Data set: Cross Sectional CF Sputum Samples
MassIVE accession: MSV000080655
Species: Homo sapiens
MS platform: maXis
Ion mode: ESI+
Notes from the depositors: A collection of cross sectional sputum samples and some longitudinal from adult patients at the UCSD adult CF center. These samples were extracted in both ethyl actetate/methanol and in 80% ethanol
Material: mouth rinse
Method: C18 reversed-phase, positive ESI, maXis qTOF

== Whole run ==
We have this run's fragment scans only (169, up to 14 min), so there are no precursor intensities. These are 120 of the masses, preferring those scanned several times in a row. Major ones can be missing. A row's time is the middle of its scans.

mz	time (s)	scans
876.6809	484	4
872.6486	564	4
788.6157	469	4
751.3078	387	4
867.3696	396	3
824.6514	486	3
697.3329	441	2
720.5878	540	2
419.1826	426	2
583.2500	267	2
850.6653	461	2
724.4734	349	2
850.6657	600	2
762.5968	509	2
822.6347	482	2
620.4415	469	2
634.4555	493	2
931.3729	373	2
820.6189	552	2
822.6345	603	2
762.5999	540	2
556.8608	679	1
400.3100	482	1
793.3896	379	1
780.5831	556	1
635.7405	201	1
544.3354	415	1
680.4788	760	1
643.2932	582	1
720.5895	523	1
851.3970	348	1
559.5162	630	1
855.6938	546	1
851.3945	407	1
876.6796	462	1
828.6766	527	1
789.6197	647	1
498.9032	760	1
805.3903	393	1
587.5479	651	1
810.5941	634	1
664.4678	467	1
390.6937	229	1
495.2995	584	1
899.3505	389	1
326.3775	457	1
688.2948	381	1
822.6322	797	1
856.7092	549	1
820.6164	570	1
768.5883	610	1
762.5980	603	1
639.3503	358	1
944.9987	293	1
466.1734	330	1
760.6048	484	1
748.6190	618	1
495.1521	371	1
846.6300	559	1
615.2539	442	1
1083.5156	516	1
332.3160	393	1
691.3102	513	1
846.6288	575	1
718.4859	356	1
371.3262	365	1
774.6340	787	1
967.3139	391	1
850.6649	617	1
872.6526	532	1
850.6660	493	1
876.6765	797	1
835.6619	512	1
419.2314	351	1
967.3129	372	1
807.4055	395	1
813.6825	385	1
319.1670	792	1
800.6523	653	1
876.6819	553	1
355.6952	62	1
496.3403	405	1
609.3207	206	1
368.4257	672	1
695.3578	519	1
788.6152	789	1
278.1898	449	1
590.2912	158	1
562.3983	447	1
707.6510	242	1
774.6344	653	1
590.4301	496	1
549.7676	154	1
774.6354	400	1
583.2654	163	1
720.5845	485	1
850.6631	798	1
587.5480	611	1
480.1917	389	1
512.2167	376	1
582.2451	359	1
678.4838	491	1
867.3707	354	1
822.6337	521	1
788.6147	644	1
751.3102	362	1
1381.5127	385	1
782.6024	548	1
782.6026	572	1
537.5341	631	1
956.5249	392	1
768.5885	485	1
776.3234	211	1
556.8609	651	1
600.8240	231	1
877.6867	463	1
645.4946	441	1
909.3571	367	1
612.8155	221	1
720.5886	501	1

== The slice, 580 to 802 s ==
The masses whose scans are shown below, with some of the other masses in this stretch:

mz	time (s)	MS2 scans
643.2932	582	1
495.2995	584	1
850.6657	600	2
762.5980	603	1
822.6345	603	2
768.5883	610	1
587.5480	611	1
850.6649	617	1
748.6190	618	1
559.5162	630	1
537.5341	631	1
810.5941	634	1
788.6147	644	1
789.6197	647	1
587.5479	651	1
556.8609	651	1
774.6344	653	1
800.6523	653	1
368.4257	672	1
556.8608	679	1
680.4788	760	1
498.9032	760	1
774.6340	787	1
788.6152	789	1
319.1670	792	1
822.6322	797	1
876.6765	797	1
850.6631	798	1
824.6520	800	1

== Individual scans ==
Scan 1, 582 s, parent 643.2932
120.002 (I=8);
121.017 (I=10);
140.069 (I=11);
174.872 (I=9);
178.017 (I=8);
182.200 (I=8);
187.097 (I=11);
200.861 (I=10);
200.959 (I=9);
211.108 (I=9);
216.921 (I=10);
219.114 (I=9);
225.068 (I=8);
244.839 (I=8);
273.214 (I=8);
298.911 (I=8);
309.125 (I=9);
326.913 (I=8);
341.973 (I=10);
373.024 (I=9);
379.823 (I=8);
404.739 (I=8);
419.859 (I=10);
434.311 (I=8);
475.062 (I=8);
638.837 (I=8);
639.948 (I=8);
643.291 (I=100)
Best ion formula, uncertain: C33H50NaO7P2+. This ion alone may not settle the call.

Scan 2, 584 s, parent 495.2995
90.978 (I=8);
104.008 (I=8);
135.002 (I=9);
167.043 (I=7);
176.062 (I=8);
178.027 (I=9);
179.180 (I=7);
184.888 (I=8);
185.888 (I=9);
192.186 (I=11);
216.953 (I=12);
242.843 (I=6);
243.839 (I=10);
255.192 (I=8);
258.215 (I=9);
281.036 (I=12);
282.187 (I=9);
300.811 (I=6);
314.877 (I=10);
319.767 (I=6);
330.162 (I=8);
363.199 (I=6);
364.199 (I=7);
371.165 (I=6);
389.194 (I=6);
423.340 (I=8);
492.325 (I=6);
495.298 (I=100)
Ion formula C29H45NaO3P+; adduct and structure open. This ion alone may not settle the call.

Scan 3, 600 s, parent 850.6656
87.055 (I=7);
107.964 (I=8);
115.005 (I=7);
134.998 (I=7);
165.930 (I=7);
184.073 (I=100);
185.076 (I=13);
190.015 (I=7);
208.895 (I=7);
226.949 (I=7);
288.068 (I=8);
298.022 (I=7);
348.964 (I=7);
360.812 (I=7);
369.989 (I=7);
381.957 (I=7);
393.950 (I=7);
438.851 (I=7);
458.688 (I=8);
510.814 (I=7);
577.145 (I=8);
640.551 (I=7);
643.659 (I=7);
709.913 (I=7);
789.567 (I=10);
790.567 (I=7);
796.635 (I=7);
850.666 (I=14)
[M+H]+ of PC O-42:5, C50H92NO7P (rule-based lipid annotation).
Peak assignments: 796.635 C50H87NO4P+ (loss of 3 H2O); 850.666 precursor

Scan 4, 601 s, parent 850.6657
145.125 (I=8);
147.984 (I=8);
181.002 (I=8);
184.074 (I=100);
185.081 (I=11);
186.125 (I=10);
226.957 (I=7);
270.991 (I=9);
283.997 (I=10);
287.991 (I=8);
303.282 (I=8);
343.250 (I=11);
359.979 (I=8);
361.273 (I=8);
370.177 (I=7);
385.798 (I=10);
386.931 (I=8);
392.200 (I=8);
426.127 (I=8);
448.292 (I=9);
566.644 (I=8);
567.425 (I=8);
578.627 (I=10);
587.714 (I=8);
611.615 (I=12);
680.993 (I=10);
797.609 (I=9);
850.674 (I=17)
Lipid: PC O-42:5 (C50H92NO7P, [M+H]+).
Peak assignments: 185.081 C9H13O4+; 343.250 C22H33NO2+•; 361.273 C23H37O3+; 370.177 C18H29NO5P+; 578.627 C39H80NO+; 611.615 C43H79O+; 850.674 precursor

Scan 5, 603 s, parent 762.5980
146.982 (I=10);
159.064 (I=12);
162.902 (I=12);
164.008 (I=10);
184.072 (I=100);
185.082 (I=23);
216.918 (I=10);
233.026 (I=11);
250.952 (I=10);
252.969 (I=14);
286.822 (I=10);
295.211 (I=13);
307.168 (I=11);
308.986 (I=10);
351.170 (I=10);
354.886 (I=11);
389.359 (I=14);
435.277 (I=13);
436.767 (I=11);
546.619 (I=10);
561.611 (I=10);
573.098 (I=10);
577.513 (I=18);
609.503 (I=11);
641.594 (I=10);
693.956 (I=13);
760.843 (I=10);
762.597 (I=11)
Probably PC 34:0, C42H84NO8P, as [M+H]+.

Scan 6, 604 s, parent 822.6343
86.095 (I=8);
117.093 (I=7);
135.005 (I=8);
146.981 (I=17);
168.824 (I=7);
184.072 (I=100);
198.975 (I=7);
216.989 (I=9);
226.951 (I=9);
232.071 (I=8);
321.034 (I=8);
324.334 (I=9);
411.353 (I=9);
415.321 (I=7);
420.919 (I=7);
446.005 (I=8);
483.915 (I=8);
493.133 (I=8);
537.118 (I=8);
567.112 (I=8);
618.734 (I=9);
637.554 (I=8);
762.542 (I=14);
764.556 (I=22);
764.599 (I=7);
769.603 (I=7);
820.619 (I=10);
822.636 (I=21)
Probably PC O-40:5, C48H88NO7P, as [M+H]+.
Peak assignments: 216.989 C7H6O6P+; 415.321 C27H43O3+; 764.556 C44H79NO7P+ (loss of C4H10); 764.599 C45H83NO6P+ (loss of C3H6O); 822.636 precursor

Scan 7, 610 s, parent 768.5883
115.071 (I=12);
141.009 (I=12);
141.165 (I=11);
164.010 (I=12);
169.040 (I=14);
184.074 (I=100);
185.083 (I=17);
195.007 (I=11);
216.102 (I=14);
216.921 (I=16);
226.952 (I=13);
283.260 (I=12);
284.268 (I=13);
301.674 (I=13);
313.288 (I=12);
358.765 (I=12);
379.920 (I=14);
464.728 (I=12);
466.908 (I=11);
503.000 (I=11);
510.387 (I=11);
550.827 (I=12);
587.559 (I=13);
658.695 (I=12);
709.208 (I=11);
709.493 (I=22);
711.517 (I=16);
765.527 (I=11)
Level 3: PC O-36:4 | C44H82NO7P | [M+H]+. Sum composition; the individual chains are not resolved.
Peak assignments: 164.010 C4H7NO4P+; 185.083 C12H11NO+•; 216.102 C13H14NO2+; 313.288 C23H37+; 711.517 C40H74NO7P+•

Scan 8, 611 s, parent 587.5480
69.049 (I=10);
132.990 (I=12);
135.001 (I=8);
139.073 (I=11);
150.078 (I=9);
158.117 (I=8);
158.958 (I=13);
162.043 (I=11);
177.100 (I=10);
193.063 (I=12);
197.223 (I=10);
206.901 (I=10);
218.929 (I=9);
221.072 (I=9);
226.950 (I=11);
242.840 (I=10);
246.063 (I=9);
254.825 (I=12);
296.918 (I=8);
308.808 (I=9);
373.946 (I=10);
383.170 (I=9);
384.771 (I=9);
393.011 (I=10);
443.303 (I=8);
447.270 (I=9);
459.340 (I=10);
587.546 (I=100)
Best ion formula, uncertain: C36H72N2NaO2+. This ion alone may not settle the call.

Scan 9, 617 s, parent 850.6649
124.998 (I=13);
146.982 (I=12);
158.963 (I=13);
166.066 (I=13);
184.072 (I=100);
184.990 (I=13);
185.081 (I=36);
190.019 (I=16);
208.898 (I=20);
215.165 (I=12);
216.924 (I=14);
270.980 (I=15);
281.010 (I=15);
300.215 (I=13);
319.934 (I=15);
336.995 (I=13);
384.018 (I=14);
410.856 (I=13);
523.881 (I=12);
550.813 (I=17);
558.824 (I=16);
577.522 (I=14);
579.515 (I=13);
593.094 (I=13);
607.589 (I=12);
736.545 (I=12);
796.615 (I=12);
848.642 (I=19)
Ion C50H93NO7P+, likely [M+H]+ of C50H92NO7P; structure open.

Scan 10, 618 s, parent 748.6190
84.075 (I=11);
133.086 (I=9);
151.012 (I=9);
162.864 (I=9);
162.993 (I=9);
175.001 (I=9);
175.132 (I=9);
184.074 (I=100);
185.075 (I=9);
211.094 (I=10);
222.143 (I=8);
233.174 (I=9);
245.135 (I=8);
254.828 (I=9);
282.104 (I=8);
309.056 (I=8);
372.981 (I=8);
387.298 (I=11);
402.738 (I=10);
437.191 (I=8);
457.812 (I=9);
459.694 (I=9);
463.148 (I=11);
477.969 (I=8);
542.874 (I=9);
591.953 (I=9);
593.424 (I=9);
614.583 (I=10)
ether phosphatidylcholine; PC O-34:0; C42H86NO7P; [M+H]+. Sum composition; the individual chains are not resolved.
Peak assignments: 175.001 C2H8O7P+; 175.132 C9H19O3+; 233.174 C12H25O4+

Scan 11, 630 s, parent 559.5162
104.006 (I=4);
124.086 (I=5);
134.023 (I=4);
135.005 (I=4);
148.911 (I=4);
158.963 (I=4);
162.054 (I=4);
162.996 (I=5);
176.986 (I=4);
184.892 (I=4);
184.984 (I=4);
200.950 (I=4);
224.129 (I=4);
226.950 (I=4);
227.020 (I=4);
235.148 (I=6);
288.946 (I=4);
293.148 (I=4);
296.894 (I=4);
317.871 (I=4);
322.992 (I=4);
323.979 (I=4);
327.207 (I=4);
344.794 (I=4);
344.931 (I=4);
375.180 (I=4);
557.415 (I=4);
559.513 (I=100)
Best ion formula, uncertain: C34H68N2NaO2+. This ion alone may not settle the call.

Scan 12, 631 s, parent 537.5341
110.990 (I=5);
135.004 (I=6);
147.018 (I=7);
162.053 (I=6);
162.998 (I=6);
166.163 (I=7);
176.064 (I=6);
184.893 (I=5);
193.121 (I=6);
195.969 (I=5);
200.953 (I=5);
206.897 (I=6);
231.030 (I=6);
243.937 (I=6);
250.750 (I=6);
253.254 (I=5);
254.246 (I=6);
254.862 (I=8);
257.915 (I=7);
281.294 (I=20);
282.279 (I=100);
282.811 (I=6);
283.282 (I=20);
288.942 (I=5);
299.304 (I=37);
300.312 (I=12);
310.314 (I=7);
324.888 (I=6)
Best ion formula, uncertain: C34H69N2O2+.
Peak assignments: 193.121 C12H17O2+; 253.254 C17H33O+; 281.294 C18H37N2+; 282.279 C18H36NO+; 299.304 C18H39N2O+
Structure candidates for C34H68N2O2 [M+H]+, most likely first: N-[2-(hexadecanoylamino)ethyl]hexadecanamide, CCCCCCCCCCCCCCCC(=O)NCCNC(=O)CCCCCCCCCCCCCCC (0.29); 2-hexyl-N-[2-(2-hexyldecanoylamino)ethyl]decanamide, CCCCCCCCC(CCCCCC)C(=O)NCCNC(=O)C(CCCCCC)CCCCCCCC (0.03); other (0.68)

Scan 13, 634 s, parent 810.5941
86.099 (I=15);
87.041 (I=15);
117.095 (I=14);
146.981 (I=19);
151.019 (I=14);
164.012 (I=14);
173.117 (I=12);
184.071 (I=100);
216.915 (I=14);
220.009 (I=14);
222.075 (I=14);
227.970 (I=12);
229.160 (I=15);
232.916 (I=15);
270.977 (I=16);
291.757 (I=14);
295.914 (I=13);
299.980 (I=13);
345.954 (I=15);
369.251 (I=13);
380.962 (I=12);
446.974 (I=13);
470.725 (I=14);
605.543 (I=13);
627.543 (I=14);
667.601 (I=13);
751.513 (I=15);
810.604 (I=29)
Best ion formula, uncertain: C46H85NO8P+. This scan alone may not settle the call.

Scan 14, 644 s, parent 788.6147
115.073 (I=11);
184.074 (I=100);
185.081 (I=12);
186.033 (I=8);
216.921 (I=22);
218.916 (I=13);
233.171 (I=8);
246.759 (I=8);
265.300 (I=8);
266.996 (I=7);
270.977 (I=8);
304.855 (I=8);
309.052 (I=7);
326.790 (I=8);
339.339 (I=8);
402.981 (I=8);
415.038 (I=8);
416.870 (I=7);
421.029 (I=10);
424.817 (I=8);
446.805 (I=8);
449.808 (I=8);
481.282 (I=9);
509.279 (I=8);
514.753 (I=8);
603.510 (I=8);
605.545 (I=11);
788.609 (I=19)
[M+H]+ of PC 36:1, C44H86NO8P (rule-based lipid annotation).
Peak assignments: 185.081 C9H13O4+; 603.510 C35H72O5P+ (loss of C9H15NO3); 788.609 precursor

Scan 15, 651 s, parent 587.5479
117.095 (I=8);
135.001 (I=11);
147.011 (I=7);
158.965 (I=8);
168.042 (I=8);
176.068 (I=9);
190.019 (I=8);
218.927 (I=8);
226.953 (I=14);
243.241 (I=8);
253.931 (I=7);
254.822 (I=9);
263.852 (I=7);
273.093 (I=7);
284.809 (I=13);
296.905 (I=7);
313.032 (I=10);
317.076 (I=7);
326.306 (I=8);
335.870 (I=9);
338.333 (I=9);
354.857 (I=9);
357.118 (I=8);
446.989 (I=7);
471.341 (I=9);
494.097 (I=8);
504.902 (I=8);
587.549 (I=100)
Best ion formula, uncertain: C36H72N2NaO2+. This ion alone may not settle the call.

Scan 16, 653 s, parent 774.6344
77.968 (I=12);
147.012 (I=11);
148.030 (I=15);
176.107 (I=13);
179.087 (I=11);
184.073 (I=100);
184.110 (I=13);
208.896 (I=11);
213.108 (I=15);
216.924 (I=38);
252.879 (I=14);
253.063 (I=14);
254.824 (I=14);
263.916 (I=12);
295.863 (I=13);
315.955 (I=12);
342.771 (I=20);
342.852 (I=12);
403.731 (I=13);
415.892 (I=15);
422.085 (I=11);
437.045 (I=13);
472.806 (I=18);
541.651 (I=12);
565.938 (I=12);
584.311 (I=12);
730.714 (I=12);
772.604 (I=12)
[M+H]+ of PC O-36:1, C44H88NO7P (rule-based lipid annotation).
Peak assignments: 176.107 C11H14NO+; 184.110 C6H19NO3P+; 253.063 C12H14O4P+

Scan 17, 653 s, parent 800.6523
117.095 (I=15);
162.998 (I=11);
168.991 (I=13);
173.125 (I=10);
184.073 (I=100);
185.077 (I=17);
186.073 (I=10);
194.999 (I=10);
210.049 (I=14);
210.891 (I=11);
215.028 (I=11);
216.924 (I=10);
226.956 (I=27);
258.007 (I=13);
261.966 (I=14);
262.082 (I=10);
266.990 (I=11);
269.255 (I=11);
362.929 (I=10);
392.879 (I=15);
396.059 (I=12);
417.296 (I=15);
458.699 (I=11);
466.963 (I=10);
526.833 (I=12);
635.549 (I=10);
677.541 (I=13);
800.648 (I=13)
Tentatively the lipid PC O-38:2 (C46H90NO7P, [M+H]+).

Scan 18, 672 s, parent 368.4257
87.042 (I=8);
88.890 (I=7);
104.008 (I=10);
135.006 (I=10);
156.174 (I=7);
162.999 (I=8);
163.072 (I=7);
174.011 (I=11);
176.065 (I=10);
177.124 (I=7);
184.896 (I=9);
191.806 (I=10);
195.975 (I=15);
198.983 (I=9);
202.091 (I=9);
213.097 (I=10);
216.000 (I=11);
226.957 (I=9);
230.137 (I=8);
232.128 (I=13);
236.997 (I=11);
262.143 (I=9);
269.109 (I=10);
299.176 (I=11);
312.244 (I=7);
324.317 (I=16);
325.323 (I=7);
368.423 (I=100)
Best ion formula, uncertain: C25H54N+. This scan alone may not settle the call. Much of the strong signal is not assigned to this ion.

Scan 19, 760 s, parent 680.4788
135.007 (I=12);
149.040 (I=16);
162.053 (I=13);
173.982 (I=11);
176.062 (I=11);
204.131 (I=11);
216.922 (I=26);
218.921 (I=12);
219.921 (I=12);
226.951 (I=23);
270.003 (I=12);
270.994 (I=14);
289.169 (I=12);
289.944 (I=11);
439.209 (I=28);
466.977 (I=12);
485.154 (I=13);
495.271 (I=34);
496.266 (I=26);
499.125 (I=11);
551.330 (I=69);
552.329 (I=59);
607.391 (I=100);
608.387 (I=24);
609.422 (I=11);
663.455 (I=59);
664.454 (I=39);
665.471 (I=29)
Best ion formula, uncertain: C42H67NO4P+. This scan alone may not settle the call.

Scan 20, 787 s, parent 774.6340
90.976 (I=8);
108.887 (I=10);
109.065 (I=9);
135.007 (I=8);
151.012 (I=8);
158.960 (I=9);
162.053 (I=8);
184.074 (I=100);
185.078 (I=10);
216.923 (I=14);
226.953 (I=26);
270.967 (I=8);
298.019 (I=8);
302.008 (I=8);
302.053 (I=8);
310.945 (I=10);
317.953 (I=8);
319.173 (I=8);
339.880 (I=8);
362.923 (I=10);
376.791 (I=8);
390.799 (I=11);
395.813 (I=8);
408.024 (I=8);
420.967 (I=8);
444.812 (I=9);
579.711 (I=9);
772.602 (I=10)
ether phosphatidylcholine; PC O-36:1; C44H88NO7P; [M+H]+.
Peak assignments: 109.065 C7H9O+

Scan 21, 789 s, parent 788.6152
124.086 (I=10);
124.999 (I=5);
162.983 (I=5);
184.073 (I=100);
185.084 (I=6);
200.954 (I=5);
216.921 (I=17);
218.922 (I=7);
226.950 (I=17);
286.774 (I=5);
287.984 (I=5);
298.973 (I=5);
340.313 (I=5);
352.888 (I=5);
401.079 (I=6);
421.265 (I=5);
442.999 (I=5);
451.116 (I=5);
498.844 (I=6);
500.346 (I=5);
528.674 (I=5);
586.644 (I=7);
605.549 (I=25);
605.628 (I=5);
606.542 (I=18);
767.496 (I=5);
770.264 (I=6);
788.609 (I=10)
[M+H]+ of PC 36:1, C44H86NO8P (rule-based lipid annotation). Only the total of carbons and double bonds is known.
Peak assignments: 124.999 C2H6O4P+; 605.549 C39H73O4+ (loss of C5H14NO4P); 606.542 C38H72NO4+ (loss of C6H15O4P); 788.609 precursor

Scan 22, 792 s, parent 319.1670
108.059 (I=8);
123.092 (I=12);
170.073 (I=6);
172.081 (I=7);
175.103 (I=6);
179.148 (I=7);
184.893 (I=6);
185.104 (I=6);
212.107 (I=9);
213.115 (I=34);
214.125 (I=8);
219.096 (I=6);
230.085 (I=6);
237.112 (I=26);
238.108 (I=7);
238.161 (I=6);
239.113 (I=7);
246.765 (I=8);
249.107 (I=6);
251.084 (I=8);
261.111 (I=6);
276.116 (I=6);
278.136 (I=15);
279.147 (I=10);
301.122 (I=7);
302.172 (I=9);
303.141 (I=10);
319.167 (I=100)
Fragments with one fitting formula: 123.092 C7H11N2+.

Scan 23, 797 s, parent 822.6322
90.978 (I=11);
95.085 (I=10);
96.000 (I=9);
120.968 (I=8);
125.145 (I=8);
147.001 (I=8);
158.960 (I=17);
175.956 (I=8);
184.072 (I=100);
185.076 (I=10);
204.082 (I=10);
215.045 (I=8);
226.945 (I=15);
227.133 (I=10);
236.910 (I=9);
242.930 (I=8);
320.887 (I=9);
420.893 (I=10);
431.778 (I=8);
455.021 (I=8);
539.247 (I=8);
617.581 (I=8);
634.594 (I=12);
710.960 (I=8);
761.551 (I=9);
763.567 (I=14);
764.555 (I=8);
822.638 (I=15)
Best ion formula, uncertain: C46H90NNaO7P+. This ion alone may not settle the call.
Peak assignments: 90.978 C3NaO2+; 95.085 C7H11+; 120.968 C2H2O4P+; 204.082 C15H10N+; 215.045 C7H13NaO4P+; 764.555 C42H80NNaO7P+ (loss of C4H10); 822.638 precursor

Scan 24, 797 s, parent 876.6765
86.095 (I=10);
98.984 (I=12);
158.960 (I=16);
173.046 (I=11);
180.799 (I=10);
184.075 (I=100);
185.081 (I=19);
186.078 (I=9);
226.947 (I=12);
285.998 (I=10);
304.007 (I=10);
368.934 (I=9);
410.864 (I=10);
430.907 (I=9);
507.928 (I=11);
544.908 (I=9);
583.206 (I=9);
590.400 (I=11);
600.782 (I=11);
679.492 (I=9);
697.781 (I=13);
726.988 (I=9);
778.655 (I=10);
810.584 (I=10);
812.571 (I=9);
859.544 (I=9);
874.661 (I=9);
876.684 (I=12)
Best ion formula, uncertain: C50H96NNaO7P+. This ion alone may not settle the call.
Peak assignments: 173.046 C10H7NO2+•; 876.684 precursor

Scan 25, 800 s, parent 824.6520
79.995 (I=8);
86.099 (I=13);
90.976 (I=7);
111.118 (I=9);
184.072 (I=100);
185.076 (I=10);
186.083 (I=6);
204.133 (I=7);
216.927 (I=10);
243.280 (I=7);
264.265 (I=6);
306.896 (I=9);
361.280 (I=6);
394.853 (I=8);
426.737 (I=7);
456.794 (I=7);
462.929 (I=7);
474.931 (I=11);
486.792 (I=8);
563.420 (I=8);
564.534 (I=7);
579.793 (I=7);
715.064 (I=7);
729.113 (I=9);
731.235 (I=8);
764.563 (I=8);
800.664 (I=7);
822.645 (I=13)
[M+H]+ of PC O-40:4, C48H90NO7P (rule-based lipid annotation).
Peak assignments: 111.118 C8H15+; 563.420 C34H60O4P+; 564.534 C36H70NO3+

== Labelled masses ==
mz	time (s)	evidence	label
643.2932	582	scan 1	tentatively C33H50NaO7P2+
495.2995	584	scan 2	probably C29H45NaO3P+
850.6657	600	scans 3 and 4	PC O-42:5, C50H92NO7P [M+H]+
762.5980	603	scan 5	likely PC 34:0, C42H84NO8P [M+H]+
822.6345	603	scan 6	likely PC O-40:5, C48H88NO7P [M+H]+
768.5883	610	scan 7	PC O-36:4, C44H82NO7P [M+H]+
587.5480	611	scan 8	tentatively C36H72N2NaO2+
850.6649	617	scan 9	probably C50H92NO7P [M+H]+
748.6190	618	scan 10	PC O-34:0, C42H86NO7P [M+H]+
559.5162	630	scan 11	tentatively C34H68N2NaO2+
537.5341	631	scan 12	tentatively C34H69N2O2+
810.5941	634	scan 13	tentatively C46H85NO8P+
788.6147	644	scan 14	PC 36:1, C44H86NO8P [M+H]+
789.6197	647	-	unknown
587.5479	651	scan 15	tentatively C36H72N2NaO2+
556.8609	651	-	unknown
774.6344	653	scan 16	PC O-36:1, C44H88NO7P [M+H]+
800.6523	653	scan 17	tentatively PC O-38:2, C46H90NO7P [M+H]+
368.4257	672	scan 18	tentatively C25H54N+ (the spectrum may be mixed)
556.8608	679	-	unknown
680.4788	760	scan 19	tentatively C42H67NO4P+
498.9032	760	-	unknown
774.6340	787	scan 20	PC O-36:1, C44H88NO7P [M+H]+
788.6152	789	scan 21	PC 36:1, C44H86NO8P [M+H]+
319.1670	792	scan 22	unknown
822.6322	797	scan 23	tentatively C46H90NNaO7P+
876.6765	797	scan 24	tentatively C50H96NNaO7P+
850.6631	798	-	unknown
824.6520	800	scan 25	PC O-40:4, C48H90NO7P [M+H]+